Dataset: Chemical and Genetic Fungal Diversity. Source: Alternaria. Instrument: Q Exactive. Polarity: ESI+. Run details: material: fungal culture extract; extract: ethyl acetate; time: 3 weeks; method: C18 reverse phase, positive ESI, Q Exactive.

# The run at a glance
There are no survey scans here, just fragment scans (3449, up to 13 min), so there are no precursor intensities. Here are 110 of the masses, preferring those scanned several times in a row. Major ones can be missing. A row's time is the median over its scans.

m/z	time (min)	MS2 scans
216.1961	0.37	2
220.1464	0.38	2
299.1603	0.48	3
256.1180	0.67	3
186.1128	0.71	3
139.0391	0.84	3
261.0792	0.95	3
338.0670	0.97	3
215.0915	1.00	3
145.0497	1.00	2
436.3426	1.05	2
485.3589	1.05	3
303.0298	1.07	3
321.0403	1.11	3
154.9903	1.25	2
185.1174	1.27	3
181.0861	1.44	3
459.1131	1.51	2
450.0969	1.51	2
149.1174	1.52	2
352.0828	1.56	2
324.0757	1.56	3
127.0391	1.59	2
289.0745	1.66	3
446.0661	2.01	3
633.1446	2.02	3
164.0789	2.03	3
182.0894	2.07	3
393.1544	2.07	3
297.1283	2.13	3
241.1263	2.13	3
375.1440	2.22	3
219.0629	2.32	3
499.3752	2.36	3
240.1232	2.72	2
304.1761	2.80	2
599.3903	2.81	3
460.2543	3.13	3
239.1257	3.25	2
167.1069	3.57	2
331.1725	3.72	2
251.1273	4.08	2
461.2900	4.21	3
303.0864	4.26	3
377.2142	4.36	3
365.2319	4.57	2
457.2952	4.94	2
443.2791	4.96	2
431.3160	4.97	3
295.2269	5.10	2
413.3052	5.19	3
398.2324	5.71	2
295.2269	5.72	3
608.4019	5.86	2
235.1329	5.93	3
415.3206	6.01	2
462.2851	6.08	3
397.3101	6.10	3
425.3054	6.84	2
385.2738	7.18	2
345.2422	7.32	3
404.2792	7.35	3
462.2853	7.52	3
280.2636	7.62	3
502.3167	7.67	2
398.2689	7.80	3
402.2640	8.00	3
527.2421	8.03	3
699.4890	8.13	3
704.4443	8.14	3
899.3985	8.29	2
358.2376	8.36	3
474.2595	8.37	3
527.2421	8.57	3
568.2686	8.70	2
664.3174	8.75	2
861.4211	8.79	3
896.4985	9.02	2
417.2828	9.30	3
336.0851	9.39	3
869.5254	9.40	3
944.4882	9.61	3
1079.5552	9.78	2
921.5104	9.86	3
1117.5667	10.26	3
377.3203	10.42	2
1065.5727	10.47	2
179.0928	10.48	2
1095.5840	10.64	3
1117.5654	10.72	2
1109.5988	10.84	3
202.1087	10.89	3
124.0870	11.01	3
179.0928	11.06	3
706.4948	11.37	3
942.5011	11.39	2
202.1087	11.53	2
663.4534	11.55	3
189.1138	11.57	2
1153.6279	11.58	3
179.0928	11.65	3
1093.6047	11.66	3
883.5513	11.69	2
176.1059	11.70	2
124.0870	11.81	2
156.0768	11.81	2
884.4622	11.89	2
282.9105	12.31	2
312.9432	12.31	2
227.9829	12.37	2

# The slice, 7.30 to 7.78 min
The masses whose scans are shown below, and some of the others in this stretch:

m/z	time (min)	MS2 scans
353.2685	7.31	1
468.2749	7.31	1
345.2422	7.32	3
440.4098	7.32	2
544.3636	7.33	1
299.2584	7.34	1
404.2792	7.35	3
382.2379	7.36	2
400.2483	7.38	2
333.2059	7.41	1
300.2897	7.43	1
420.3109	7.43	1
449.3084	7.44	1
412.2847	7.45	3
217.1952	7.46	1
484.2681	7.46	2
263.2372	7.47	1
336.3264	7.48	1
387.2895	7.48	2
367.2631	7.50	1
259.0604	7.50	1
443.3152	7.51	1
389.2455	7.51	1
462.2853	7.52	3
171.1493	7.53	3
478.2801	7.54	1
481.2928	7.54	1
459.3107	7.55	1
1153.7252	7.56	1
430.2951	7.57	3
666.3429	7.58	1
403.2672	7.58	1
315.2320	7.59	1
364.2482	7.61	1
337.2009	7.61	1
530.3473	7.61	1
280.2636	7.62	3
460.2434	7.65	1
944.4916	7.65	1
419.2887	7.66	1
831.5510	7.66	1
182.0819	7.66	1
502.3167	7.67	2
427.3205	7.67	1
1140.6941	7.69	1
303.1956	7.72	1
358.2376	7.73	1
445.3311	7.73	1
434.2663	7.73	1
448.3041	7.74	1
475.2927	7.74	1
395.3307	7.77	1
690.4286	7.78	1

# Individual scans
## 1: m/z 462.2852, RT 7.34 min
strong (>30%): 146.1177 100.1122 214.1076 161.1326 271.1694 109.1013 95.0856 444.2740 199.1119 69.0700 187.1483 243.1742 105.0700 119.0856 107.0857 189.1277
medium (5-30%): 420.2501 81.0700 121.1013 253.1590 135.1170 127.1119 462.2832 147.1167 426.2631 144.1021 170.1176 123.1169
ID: The ion is C26H40NO6+.
Peaks: 69.0700: C5H9+ | 81.0700: C6H9+ | 95.0856: C7H11+ | 100.1122: C6H14N+ | 105.0700: C8H9+ | 107.0857: C8H11+ | 109.1013: C8H13+ | 119.0856: C9H11+ | 121.1013: C9H13+ | 123.1169: C9H15+ | 127.1119: C8H15O+ | 135.1170: C10H15+ | 144.1021: C7H14NO2+ | 146.1177: C7H16NO2+ | 147.1167: C11H15+ | 161.1326: C12H17+ | 170.1176: C9H16NO2+ | 187.1483: C14H19+ | 189.1277: C13H17O+ | 199.1119: C14H15O+ | 214.1076: C10H16NO4+ | 243.1742: C17H23O+ | 253.1590: C18H21O+ | 271.1694: C18H23O2+ | 420.2501: C24H36O6+• | 426.2631: C26H36NO4+ (2 H2O lost) | 444.2740: C26H38NO5+ (H2O lost) | 462.2832: precursor

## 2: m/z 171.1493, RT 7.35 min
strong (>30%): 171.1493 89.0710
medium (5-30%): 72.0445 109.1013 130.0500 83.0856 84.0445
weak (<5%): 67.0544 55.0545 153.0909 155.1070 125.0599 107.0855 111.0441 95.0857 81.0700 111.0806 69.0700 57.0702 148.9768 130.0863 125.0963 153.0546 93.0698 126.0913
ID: Ion C9H19N2O+, likely [M+H]+ of C9H18N2O; structure open.
Candidates for C9H18N2O [M+H]+, with the chance of each: 3-Cyclohexyl-1,1-dimethylurea, CN(C)C(=O)NC1CCCCC1 14% | other 86%
Peaks: 55.0545: C4H7+ | 67.0544: C5H7+ | 72.0445: C3H6NO+ (C6H13N lost) | 83.0856: C6H11+ (C3H8N2O lost) | 84.0445: C4H6NO+ (C5H13N lost) | 89.0710: C3H9N2O+ (C6H10 lost) | 109.1013: C8H13+ (CH6N2O lost) | 171.1493: precursor

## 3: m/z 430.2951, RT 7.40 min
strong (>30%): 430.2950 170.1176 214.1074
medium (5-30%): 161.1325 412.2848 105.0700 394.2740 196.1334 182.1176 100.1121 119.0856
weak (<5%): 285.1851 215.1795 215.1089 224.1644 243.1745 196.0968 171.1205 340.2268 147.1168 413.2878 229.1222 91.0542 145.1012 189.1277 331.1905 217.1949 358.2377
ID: [M+H]+ of C26H39NO4; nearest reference CCC(C)c1c(O)c(C(=O)C2C3C(C)CC(C)CC3C=CC2C2(C)OC2C)c(O)n1C, or a close isomer.
Peaks: 91.0542: C7H7+ | 100.1121: C6H14N+ | 105.0700: C8H9+ | 119.0856: C9H11+ | 145.1012: C11H13+ | 147.1168: C11H15+ | 161.1325: C12H17+ | 170.1176: C9H16NO2+ | 182.1176: C10H16NO2+ | 189.1277: C13H17O+ | 196.0968: C10H14NO3+ | 196.1334: C11H18NO2+ | 214.1074: C10H16NO4+ | 215.1795: C16H23+ | 217.1949: C16H25+ | 224.1644: C13H22NO2+ | 243.1745: C17H23O+ | 285.1851: C19H25O2+ | 340.2268: C22H30NO2+ (C4H10O2 lost) | 358.2377: C22H32NO3+ (C4H8O lost) | 394.2740: C26H36NO2+ (2 H2O lost) | 412.2848: C26H38NO3+ (H2O lost) | 430.2950: precursor

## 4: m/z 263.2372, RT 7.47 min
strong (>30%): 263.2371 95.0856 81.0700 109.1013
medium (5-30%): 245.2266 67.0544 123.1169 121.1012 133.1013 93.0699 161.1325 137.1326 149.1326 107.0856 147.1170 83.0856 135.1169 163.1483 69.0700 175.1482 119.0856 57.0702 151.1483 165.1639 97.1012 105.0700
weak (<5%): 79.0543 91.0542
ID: The ion is C18H31O+. Class: Fatty Acyls.
Peaks: 57.0702: C4H9+ | 67.0544: C5H7+ | 69.0700: C5H9+ | 79.0543: C6H7+ | 81.0700: C6H9+ | 83.0856: C6H11+ | 91.0542: C7H7+ | 93.0699: C7H9+ | 95.0856: C7H11+ | 97.1012: C7H13+ | 105.0700: C8H9+ | 107.0856: C8H11+ | 109.1013: C8H13+ | 119.0856: C9H11+ | 121.1012: C9H13+ | 123.1169: C9H15+ | 133.1013: C10H13+ | 135.1169: C10H15+ | 137.1326: C10H17+ | 147.1170: C11H15+ | 149.1326: C11H17+ | 151.1483: C11H19+ | 161.1325: C12H17+ | 163.1483: C12H19+ | 165.1639: C12H21+ (C6H10O lost) | 175.1482: C13H19+ (C5H12O lost) | 245.2266: C18H29+ (H2O lost) | 263.2371: precursor

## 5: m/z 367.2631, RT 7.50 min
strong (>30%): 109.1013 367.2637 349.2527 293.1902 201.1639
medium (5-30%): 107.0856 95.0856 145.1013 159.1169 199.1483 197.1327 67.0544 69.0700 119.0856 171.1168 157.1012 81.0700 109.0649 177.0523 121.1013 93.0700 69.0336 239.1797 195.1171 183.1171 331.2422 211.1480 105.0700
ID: The ion is C25H35O2+. Class: Prenol lipids.
Peaks: 67.0544: C5H7+ | 69.0336: C4H5O+ | 69.0700: C5H9+ | 81.0700: C6H9+ | 93.0700: C7H9+ | 95.0856: C7H11+ | 105.0700: C8H9+ | 107.0856: C8H11+ | 109.0649: C7H9O+ | 109.1013: C8H13+ | 119.0856: C9H11+ | 121.1013: C9H13+ | 145.1013: C11H13+ | 157.1012: C12H13+ | 159.1169: C12H15+ | 171.1168: C13H15+ | 183.1171: C14H15+ | 195.1171: C15H15+ | 197.1327: C15H17+ | 199.1483: C15H19+ | 201.1639: C15H21+ | 211.1480: C16H19+ | 239.1797: C18H23+ | 293.1902: C21H25O+ (C4H10O lost) | 331.2422: C25H31+ (2 H2O lost) | 349.2527: C25H33O+ (H2O lost) | 367.2637: precursor

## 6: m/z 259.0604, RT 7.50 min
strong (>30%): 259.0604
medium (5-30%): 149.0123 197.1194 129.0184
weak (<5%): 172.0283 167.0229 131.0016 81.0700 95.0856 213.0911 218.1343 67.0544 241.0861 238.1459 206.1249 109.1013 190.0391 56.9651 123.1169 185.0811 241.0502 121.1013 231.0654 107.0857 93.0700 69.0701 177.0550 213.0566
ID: Best ion formula, uncertain: C14H11O5+. This spectrum alone may not be enough to confirm it.

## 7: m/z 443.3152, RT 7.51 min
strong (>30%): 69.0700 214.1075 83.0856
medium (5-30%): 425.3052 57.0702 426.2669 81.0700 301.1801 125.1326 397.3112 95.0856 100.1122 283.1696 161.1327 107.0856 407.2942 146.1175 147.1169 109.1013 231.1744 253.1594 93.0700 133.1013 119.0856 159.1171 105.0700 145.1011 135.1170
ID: Best ion formula, uncertain: C28H43O4+.
Peaks: 57.0702: C4H9+ | 69.0700: C5H9+ | 81.0700: C6H9+ | 83.0856: C6H11+ | 93.0700: C7H9+ | 95.0856: C7H11+ | 105.0700: C8H9+ | 107.0856: C8H11+ | 109.1013: C8H13+ | 119.0856: C9H11+ | 125.1326: C9H17+ | 133.1013: C10H13+ | 135.1170: C10H15+ | 145.1011: C11H13+ | 147.1169: C11H15+ | 159.1171: C12H15+ | 161.1327: C12H17+ | 231.1744: C16H23O+ | 253.1594: C18H21O+ | 283.1696: C19H23O2+ | 301.1801: C19H25O3+ | 397.3112: C27H41O2+ (CH2O2 lost) | 407.2942: C28H39O2+ (2 H2O lost) | 425.3052: C28H41O3+ (H2O lost)

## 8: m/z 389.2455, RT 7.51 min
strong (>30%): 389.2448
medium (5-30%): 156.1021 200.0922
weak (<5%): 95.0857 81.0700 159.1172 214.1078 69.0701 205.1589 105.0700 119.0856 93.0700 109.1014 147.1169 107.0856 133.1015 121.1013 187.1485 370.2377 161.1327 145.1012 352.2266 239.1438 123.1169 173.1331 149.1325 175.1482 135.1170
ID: The ion is C25H34NaO2+. Class: Prenol lipids. Another ion of the same compound would help confirm this.
Peaks: 69.0701: C5H9+ | 81.0700: C6H9+ | 93.0700: C7H9+ | 95.0857: C7H11+ | 105.0700: C8H9+ | 107.0856: C8H11+ | 109.1014: C8H13+ | 119.0856: C9H11+ | 121.1013: C9H13+ | 123.1169: C9H15+ | 133.1015: C10H13+ | 135.1170: C10H15+ | 145.1012: C11H13+ | 147.1169: C11H15+ | 149.1325: C11H17+ | 159.1172: C12H15+ | 161.1327: C12H17+ | 173.1331: C13H17+ | 175.1482: C13H19+ | 187.1485: C14H19+ | 205.1589: C14H21O+ | 239.1438: C17H19O+ | 389.2448: precursor

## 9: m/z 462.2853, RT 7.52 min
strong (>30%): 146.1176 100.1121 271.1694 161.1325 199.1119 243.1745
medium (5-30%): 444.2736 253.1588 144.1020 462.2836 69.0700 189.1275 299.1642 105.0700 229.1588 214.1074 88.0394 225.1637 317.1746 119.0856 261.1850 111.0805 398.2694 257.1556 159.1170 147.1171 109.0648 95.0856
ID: The ion is C26H40NO6+.
Peaks: 69.0700: C5H9+ | 88.0394: C3H6NO2+ | 95.0856: C7H11+ | 100.1121: C6H14N+ | 105.0700: C8H9+ | 109.0648: C7H9O+ | 111.0805: C7H11O+ | 119.0856: C9H11+ | 144.1020: C7H14NO2+ | 146.1176: C7H16NO2+ | 147.1171: C11H15+ | 159.1170: C12H15+ | 161.1325: C12H17+ | 189.1275: C13H17O+ | 199.1119: C14H15O+ | 214.1074: C10H16NO4+ | 225.1637: C17H21+ | 229.1588: C16H21O+ | 243.1745: C17H23O+ | 253.1588: C18H21O+ | 261.1850: C17H25O2+ | 271.1694: C18H23O2+ | 299.1642: C19H23O3+ | 317.1746: C19H25O4+ | 398.2694: C25H36NO3+ (CH2O2 + H2O lost) | 444.2736: C26H38NO5+ (H2O lost) | 462.2836: precursor

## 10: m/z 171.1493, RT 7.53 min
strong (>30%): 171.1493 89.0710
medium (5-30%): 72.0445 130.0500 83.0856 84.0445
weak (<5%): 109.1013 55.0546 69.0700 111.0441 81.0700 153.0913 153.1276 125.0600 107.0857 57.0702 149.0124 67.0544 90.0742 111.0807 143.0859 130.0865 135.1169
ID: Ion C9H19N2O+, likely [M+H]+ of C9H18N2O; structure open.
Candidates for C9H18N2O [M+H]+, with the chance of each: 3-Cyclohexyl-1,1-dimethylurea, CN(C)C(=O)NC1CCCCC1 14% | other 86%
Peaks: 55.0546: C4H7+ | 69.0700: C5H9+ | 72.0445: C3H6NO+ (C6H13N lost) | 83.0856: C6H11+ (C3H8N2O lost) | 84.0445: C4H6NO+ (C5H13N lost) | 89.0710: C3H9N2O+ (C6H10 lost) | 109.1013: C8H13+ (CH6N2O lost) | 171.1493: precursor

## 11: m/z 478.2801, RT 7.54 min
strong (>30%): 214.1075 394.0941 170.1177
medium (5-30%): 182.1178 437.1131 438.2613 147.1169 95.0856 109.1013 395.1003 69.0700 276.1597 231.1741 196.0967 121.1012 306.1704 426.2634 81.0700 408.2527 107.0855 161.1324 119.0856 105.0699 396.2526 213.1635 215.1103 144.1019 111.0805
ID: Fragments with one fitting formula: 170.1177 C9H16NO2+, 161.1324 C12H17+, 147.1169 C11H15+, 144.1019 C7H14NO2+, 121.1012 C9H13+, 119.0856 C9H11+, 111.0805 C7H11O+, 109.1013 C8H13+, 107.0855 C8H11+, 105.0699 C8H9+, 95.0856 C7H11+, 81.0700 C6H9+, 69.0700 C5H9+. Formula: undetermined. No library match.

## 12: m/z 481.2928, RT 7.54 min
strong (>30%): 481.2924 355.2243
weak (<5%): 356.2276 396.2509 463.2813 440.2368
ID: Ion C28H42NaO5+, likely [M+Na]+ of C28H42O5; structure open. Class: Prenol lipids.
Peaks: 355.2243: C21H32NaO3+ | 481.2924: precursor

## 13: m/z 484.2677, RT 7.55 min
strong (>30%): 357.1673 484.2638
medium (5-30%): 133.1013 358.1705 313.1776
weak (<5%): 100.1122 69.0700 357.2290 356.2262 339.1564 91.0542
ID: Ranked ion formulas (unconfirmed): C21H43NO9P+, score 0.56; C23H43KNO7+, score 0.17. If right, neutral C21H42NO9P, [M+H]+. If C21H43NO9P+: assigned ions: 357.1673 C14H30O8P+, 313.1776 C13H30O6P+, 133.1013 C10H13+. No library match.

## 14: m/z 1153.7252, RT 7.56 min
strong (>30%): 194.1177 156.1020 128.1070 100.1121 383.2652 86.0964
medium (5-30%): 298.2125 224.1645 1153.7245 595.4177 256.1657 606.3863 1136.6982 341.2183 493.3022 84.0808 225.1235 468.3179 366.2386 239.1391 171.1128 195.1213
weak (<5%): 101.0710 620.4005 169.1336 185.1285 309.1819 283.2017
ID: Ion C59H97N10O13+, likely [M+H]+ of C59H96N10O13; structure open.
Peaks: 84.0808: C5H10N+ | 86.0964: C5H12N+ | 100.1121: C6H14N+ | 101.0710: C4H9N2O+ | 128.1070: C7H14NO+ | 156.1020: C8H14NO2+ | 169.1336: C9H17N2O+ | 171.1128: C8H15N2O2+ | 185.1285: C9H17N2O2+ | 194.1177: C11H16NO2+ | 224.1645: C13H22NO2+ | 225.1235: C11H17N2O3+ | 239.1391: C12H19N2O3+ | 256.1657: C12H22N3O3+ | 283.2017: C15H27N2O3+ | 298.2125: C15H28N3O3+ | 366.2386: C19H32N3O4+ | 1136.6982: C59H94N9O13+ (NH3 lost) | 1153.7245: precursor

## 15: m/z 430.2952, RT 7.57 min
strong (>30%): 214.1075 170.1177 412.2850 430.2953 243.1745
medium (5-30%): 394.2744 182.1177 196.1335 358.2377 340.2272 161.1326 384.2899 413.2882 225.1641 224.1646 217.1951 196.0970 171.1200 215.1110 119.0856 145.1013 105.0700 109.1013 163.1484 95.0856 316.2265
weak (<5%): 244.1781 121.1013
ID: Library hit: C1=CC2CC(C)CC(C)C2C(C(=O)c2c(O)c(C(C)CC)n(C)c2O)C1C1(C)OC1C; C26H39NO4; [M+H]+.
Peaks: 95.0856: C7H11+ | 105.0700: C8H9+ | 109.1013: C8H13+ | 119.0856: C9H11+ | 121.1013: C9H13+ | 145.1013: C11H13+ | 161.1326: C12H17+ | 163.1484: C12H19+ | 170.1177: C9H16NO2+ | 182.1177: C10H16NO2+ | 196.0970: C10H14NO3+ | 196.1335: C11H18NO2+ | 214.1075: C10H16NO4+ | 217.1951: C16H25+ | 224.1646: C13H22NO2+ | 225.1641: C17H21+ | 243.1745: C17H23O+ | 316.2265: C20H30NO2+ | 340.2272: C22H30NO2+ (C4H10O2 lost) | 358.2377: C22H32NO3+ (C4H8O lost) | 384.2899: C25H38NO2+ (CH2O2 lost) | 394.2744: C26H36NO2+ (2 H2O lost) | 412.2850: C26H38NO3+ (H2O lost) | 430.2953: precursor

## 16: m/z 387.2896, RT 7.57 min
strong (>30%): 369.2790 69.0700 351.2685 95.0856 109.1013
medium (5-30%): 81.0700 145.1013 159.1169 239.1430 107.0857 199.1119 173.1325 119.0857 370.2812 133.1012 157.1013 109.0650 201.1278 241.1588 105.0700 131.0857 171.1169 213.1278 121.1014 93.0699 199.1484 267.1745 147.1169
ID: Ion C25H39O3+, likely [M+H]+ of C25H38O3; structure open. Class: Prenol lipids.
Candidates for C25H38O3 [M+H]+, with the chance of each: 6-epi-ophiobolin C, CC(C)=CCCC(C)C1CCC2(C)CC3C(C(=O)CC3(C)O)C(C=O)=CCC12 27% | CC(C)=CC=CC(C)C1CCC2(C)CC3C4C(=CCC12)COC4(O)CC3(C)O 3% | CC1=CC(=O)C2C(CO)=CCC3C(C(C)CC=CC(C)(C)O)CCC3(C)CC12 3% | CC(C)=CCCC(C)C1(O)CCC2(C)CC3C(C)=CC(=O)C3C(CO)=CCC21 (in silico) 3% | other 64%
Peaks: 69.0700: C5H9+ | 81.0700: C6H9+ | 93.0699: C7H9+ | 95.0856: C7H11+ | 105.0700: C8H9+ | 107.0857: C8H11+ | 109.0650: C7H9O+ | 109.1013: C8H13+ | 119.0857: C9H11+ | 121.1014: C9H13+ | 131.0857: C10H11+ | 133.1012: C10H13+ | 145.1013: C11H13+ | 147.1169: C11H15+ | 157.1013: C12H13+ | 159.1169: C12H15+ | 171.1169: C13H15+ | 173.1325: C13H17+ | 199.1119: C14H15O+ | 199.1484: C15H19+ | 201.1278: C14H17O+ | 213.1278: C15H17O+ | 241.1588: C17H21O+ | 351.2685: C25H35O+ (2 H2O lost) | 369.2790: C25H37O2+ (H2O lost)

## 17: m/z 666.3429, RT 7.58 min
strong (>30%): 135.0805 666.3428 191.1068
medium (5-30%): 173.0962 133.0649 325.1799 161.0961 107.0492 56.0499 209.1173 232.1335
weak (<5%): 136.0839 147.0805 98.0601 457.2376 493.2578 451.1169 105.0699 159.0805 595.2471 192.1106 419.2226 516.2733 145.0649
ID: Best ion formula, uncertain: C41H48NO7+.
Peaks: 56.0499: C3H6N+ | 107.0492: C7H7O+ | 133.0649: C9H9O+ | 135.0805: C9H11O+ | 147.0805: C10H11O+ | 161.0961: C11H13O+ | 173.0962: C12H13O+ | 191.1068: C12H15O2+ | 209.1173: C12H17O3+ | 232.1335: C14H18NO2+ | 325.1799: C21H25O3+ | 666.3428: precursor

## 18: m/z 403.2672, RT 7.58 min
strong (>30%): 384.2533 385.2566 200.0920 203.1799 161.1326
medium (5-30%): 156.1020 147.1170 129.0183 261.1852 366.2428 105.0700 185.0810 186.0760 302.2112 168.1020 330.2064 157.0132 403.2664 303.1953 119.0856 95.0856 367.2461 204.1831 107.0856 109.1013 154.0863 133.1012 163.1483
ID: Precursor loses H2O to 385.2566, 2 H2O to 367.2461. Fragments with one fitting formula: 163.1483 C12H19+, 161.1326 C12H17+, 157.0132 C6H5O5+, 156.1020 C8H14NO2+, 154.0863 C8H12NO2+, 147.1170 C11H15+, 133.1012 C10H13+, 129.0183 C5H5O4+, 119.0856 C9H11+, 109.1013 C8H13+, 107.0856 C8H11+, 105.0700 C8H9+, 95.0856 C7H11+. Formula: undetermined. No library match.

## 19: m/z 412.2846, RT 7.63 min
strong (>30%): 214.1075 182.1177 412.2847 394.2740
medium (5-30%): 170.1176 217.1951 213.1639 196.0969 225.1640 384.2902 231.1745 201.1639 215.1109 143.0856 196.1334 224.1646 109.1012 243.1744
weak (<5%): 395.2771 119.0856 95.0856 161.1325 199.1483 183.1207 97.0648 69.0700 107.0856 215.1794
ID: The ion is C26H38NO3+. Class: Prenol lipids.
Peaks: 95.0856: C7H11+ | 109.1012: C8H13+ | 119.0856: C9H11+ | 143.0856: C11H11+ | 161.1325: C12H17+ | 170.1176: C9H16NO2+ | 182.1177: C10H16NO2+ | 196.0969: C10H14NO3+ | 196.1334: C11H18NO2+ | 199.1483: C15H19+ | 201.1639: C15H21+ | 213.1639: C16H21+ | 217.1951: C16H25+ | 224.1646: C13H22NO2+ | 225.1640: C17H21+ | 231.1745: C16H23O+ | 243.1744: C17H23O+ | 384.2902: C25H38NO2+ (CO lost) | 394.2740: C26H36NO2+ (H2O lost) | 412.2847: precursor

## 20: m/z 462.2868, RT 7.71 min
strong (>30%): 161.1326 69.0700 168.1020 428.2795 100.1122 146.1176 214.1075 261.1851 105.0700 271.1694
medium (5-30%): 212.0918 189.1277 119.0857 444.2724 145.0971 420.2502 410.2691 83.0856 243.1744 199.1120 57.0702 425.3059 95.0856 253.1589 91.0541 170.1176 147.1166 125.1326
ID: Ion C26H40NO6+, likely [M+H]+ of C26H39NO6; structure open.
Peaks: 57.0702: C4H9+ | 69.0700: C5H9+ | 83.0856: C6H11+ | 91.0541: C7H7+ | 95.0856: C7H11+ | 100.1122: C6H14N+ | 105.0700: C8H9+ | 119.0857: C9H11+ | 125.1326: C9H17+ | 146.1176: C7H16NO2+ | 147.1166: C11H15+ | 161.1326: C12H17+ | 168.1020: C9H14NO2+ | 170.1176: C9H16NO2+ | 189.1277: C13H17O+ | 199.1120: C14H15O+ | 212.0918: C10H14NO4+ | 214.1075: C10H16NO4+ | 243.1744: C17H23O+ | 253.1589: C18H21O+ | 261.1851: C17H25O2+ | 271.1694: C18H23O2+ | 420.2502: C24H36O6+•

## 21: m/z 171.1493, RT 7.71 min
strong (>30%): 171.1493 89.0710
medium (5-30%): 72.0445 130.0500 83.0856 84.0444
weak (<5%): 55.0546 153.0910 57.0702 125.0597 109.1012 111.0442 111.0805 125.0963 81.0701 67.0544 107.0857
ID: Ion C9H19N2O+, likely [M+H]+ of C9H18N2O; structure open.
Candidates for C9H18N2O [M+H]+, with the chance of each: 3-Cyclohexyl-1,1-dimethylurea, CN(C)C(=O)NC1CCCCC1 14% | other 86%
Peaks: 55.0546: C4H7+ | 72.0445: C3H6NO+ (C6H13N lost) | 83.0856: C6H11+ (C3H8N2O lost) | 84.0444: C4H6NO+ (C5H13N lost) | 89.0710: C3H9N2O+ (C6H10 lost) | 171.1493: precursor

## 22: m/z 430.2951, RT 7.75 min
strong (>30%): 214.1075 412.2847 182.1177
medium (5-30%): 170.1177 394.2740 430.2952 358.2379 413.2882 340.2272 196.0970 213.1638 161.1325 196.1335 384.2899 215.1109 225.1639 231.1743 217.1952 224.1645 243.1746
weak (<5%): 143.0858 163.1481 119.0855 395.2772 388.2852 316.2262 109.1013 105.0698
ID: C26H39NO4, [M+H]+, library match (level 2). SMILES CCC(C)c1c(O)c(C(=O)C2C3C(C)CC(C)CC3C=CC2C2(C)OC2C)c(O)n1C.
Peaks: 105.0698: C8H9+ | 109.1013: C8H13+ | 119.0855: C9H11+ | 143.0858: C11H11+ | 161.1325: C12H17+ | 163.1481: C12H19+ | 170.1177: C9H16NO2+ | 182.1177: C10H16NO2+ | 196.0970: C10H14NO3+ | 196.1335: C11H18NO2+ | 213.1638: C16H21+ | 214.1075: C10H16NO4+ | 217.1952: C16H25+ | 224.1645: C13H22NO2+ | 225.1639: C17H21+ | 231.1743: C16H23O+ | 243.1746: C17H23O+ | 316.2262: C20H30NO2+ | 340.2272: C22H30NO2+ (C4H10O2 lost) | 358.2379: C22H32NO3+ (C4H8O lost) | 384.2899: C25H38NO2+ (CH2O2 lost) | 388.2852: C24H38NO3+ (C2H2O lost) | 394.2740: C26H36NO2+ (2 H2O lost) | 412.2847: C26H38NO3+ (H2O lost) | 430.2952: precursor

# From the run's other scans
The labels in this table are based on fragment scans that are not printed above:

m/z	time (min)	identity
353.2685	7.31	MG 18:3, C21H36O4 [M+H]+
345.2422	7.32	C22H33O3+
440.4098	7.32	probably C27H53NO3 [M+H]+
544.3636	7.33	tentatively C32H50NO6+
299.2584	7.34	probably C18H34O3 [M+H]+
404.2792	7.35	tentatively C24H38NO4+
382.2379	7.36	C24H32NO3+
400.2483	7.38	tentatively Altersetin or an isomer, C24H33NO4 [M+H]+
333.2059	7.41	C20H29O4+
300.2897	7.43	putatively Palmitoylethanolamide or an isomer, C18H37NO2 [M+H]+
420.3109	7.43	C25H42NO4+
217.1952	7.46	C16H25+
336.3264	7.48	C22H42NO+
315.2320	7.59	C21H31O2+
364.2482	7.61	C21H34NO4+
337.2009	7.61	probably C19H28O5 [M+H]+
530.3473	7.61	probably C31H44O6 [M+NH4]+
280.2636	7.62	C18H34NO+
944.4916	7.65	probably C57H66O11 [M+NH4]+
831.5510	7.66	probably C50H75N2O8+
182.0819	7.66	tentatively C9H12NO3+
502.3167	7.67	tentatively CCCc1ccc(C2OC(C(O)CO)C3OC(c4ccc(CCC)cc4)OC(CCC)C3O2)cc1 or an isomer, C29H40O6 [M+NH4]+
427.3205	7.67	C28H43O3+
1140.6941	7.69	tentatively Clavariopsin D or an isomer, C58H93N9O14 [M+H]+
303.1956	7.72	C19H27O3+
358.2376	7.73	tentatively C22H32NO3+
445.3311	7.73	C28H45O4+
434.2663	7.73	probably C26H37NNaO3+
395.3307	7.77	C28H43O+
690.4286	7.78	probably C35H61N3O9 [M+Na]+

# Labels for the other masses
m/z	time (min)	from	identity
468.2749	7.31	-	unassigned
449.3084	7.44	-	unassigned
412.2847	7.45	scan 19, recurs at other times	C26H38NO3+ (perhaps background, or a peak's tail)
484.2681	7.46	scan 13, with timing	probably [M+Na]+ of the molecule that gives 462.2853 (C26H39NO6)
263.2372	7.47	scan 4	C18H31O+
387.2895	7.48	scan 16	probably C25H38O3 [M+H]+
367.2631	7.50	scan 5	C25H35O2+
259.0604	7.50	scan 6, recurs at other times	tentatively C14H11O5+ (perhaps background, or a peak's tail)
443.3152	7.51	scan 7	tentatively C28H43O4+
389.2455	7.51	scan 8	probably C25H34NaO2+
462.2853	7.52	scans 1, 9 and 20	probably C26H39NO6 [M+H]+
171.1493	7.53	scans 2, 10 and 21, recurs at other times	probably C9H18N2O [M+H]+ (perhaps background, or a peak's tail)
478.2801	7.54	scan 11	unassigned
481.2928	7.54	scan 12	probably C28H42O5 [M+Na]+
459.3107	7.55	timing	probably [M+H]+ of the molecule that gives 481.2928 (C28H42O5)
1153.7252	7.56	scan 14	probably C59H96N10O13 [M+H]+
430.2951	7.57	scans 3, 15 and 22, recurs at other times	putatively CCC(C)c1c(O)c(C(=O)C2C3C(C)CC(C)CC3C=CC2C2(C)OC2C)c(O)n1C, C26H39NO4 [M+H]+ (perhaps background, or a peak's tail)
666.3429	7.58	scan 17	tentatively C41H48NO7+
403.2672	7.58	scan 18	unassigned
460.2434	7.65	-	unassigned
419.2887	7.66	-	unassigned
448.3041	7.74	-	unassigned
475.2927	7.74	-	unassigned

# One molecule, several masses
- At 7.52 min, 2 masses probably come from one molecule, C26H39NO6: 462.2853 [M+H]+ and 484.2681 [M+Na]+.
- At 7.54 min, 2 masses probably come from one molecule, C28H42O5: 481.2928 [M+Na]+ and 459.3107 [M+H]+.